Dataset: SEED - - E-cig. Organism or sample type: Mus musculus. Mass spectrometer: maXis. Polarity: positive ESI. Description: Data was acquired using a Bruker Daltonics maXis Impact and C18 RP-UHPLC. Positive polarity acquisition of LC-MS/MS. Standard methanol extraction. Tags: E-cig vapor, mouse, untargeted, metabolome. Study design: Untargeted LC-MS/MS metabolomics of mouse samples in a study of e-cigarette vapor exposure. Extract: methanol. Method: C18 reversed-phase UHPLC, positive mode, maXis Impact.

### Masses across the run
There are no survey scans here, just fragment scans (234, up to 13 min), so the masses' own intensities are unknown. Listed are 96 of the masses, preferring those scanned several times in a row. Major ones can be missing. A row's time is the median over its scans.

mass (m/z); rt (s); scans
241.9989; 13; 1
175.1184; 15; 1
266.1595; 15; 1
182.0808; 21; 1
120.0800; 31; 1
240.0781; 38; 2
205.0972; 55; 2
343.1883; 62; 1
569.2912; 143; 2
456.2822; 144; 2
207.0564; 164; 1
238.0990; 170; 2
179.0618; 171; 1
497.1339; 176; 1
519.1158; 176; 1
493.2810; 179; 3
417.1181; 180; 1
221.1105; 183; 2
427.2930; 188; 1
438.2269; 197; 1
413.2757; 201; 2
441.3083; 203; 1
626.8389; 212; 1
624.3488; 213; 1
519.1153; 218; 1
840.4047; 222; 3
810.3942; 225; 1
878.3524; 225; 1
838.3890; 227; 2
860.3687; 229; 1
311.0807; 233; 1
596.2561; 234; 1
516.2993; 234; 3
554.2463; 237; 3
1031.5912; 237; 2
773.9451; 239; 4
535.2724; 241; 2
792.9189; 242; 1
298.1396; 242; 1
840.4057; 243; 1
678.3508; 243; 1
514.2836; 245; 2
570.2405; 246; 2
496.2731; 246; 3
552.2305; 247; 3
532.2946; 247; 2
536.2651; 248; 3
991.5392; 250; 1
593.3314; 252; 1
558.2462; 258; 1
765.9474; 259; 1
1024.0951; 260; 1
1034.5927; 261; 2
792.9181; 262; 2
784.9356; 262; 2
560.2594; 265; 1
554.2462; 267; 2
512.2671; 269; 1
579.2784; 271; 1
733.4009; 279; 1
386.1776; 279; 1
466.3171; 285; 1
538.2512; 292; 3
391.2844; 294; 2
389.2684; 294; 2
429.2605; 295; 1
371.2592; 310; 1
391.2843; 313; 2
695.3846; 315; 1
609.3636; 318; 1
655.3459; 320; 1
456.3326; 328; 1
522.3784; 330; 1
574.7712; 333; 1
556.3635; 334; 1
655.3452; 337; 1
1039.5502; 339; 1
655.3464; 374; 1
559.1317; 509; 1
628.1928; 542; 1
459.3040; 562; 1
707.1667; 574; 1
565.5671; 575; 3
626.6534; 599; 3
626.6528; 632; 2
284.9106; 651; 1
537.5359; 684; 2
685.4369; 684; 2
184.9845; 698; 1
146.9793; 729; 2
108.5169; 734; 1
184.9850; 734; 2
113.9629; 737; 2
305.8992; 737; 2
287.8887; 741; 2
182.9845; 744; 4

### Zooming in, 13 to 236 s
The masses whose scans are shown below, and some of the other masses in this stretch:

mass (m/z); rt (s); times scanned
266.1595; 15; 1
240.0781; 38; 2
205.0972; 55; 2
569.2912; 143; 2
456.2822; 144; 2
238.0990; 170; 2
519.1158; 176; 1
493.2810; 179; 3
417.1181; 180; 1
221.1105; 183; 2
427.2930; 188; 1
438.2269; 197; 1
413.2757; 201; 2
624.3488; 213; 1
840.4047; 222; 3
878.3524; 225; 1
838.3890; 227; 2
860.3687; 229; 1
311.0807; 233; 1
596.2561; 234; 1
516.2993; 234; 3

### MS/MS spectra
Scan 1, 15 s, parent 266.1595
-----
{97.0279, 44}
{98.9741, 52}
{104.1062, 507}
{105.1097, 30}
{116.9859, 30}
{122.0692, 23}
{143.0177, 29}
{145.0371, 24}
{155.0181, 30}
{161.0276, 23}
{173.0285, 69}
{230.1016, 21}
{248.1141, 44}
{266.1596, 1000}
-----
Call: [M]+ of C11H24NO6; a weak lead is C[N+](C)(C)CCOC1OC(CO)C(O)C(O)C1O or something close to it.
Peak formulas, by exact mass: 97.0279 C5H5O2+; 104.1062 C5H14NO+; 266.1596 precursor

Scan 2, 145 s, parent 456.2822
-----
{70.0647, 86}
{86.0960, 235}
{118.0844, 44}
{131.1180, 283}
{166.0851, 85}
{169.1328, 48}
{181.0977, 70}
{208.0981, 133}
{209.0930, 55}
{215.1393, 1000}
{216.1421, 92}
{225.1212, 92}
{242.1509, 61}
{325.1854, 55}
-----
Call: Ion C21H38N5O6+, likely [M+H]+ of C21H37N5O6; structure open.

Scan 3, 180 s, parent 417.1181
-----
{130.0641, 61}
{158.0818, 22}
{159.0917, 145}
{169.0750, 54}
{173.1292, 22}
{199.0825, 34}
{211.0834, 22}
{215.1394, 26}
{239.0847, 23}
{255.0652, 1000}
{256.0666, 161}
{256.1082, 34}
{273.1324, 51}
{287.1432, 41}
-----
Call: The ion is C21H21O9+.

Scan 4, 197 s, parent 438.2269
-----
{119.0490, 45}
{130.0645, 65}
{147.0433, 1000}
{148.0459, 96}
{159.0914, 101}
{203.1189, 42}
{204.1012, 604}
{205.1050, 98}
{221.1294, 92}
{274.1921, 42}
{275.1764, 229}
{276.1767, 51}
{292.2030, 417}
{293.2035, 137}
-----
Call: Ion C26H32NO5+, likely [M+H]+ of C26H31NO5; structure open.
Peak formulas, by exact mass: 119.0490 C8H7O+; 130.0645 C9H8N+; 147.0433 C9H7O2+; 204.1012 C12H14NO2+; 292.2030 C18H28O3+•

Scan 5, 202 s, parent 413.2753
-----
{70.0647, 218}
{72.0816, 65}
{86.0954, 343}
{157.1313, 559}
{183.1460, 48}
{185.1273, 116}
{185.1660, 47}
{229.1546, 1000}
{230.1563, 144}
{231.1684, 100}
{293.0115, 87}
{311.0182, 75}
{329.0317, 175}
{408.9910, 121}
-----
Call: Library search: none. No formula scored well. By mass alone: 86.0954 C5H12N+, 70.0647 C4H8N+. Possible markers: 86.0954 (leucine or isoleucine immonium), 70.0647 (proline immonium).

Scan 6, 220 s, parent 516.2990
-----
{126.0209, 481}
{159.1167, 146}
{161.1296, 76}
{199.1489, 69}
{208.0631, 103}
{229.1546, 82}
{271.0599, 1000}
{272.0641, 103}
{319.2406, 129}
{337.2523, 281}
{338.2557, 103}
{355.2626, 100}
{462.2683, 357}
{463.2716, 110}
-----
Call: Best ion formula, uncertain: C26H46NO7S+.

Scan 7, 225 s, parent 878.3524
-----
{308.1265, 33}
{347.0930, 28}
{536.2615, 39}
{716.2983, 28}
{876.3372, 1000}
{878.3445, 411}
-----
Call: Best ion formula, uncertain: C66H44N3+.

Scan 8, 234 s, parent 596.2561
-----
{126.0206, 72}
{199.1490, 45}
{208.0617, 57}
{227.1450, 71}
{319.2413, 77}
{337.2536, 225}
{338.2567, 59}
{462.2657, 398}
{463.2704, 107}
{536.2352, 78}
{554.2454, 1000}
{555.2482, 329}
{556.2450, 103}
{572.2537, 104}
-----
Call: Ion C26H46NO10S2+, likely [M+H]+ of C26H45NO10S2; structure open.

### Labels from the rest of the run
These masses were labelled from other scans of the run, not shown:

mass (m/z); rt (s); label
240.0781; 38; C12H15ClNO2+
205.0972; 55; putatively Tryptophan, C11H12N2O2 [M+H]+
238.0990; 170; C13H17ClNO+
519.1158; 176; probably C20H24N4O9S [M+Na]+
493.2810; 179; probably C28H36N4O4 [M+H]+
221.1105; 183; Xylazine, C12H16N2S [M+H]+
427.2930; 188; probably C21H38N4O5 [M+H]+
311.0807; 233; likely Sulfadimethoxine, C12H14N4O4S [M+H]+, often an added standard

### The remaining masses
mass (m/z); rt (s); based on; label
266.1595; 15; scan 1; tentatively C[N+](C)(C)CCOC1OC(CO)C(O)C(O)C1O or an isomer, C11H24NO6 [M]+
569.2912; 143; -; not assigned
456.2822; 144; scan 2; probably C21H37N5O6 [M+H]+
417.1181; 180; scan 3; probably C21H21O9+
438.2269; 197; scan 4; probably C26H31NO5 [M+H]+
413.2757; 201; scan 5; not assigned
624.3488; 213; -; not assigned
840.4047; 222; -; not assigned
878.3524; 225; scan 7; tentatively C66H44N3+
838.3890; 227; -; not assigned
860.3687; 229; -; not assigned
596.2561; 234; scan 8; probably C26H45NO10S2 [M+H]+
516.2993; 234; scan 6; tentatively C26H46NO7S+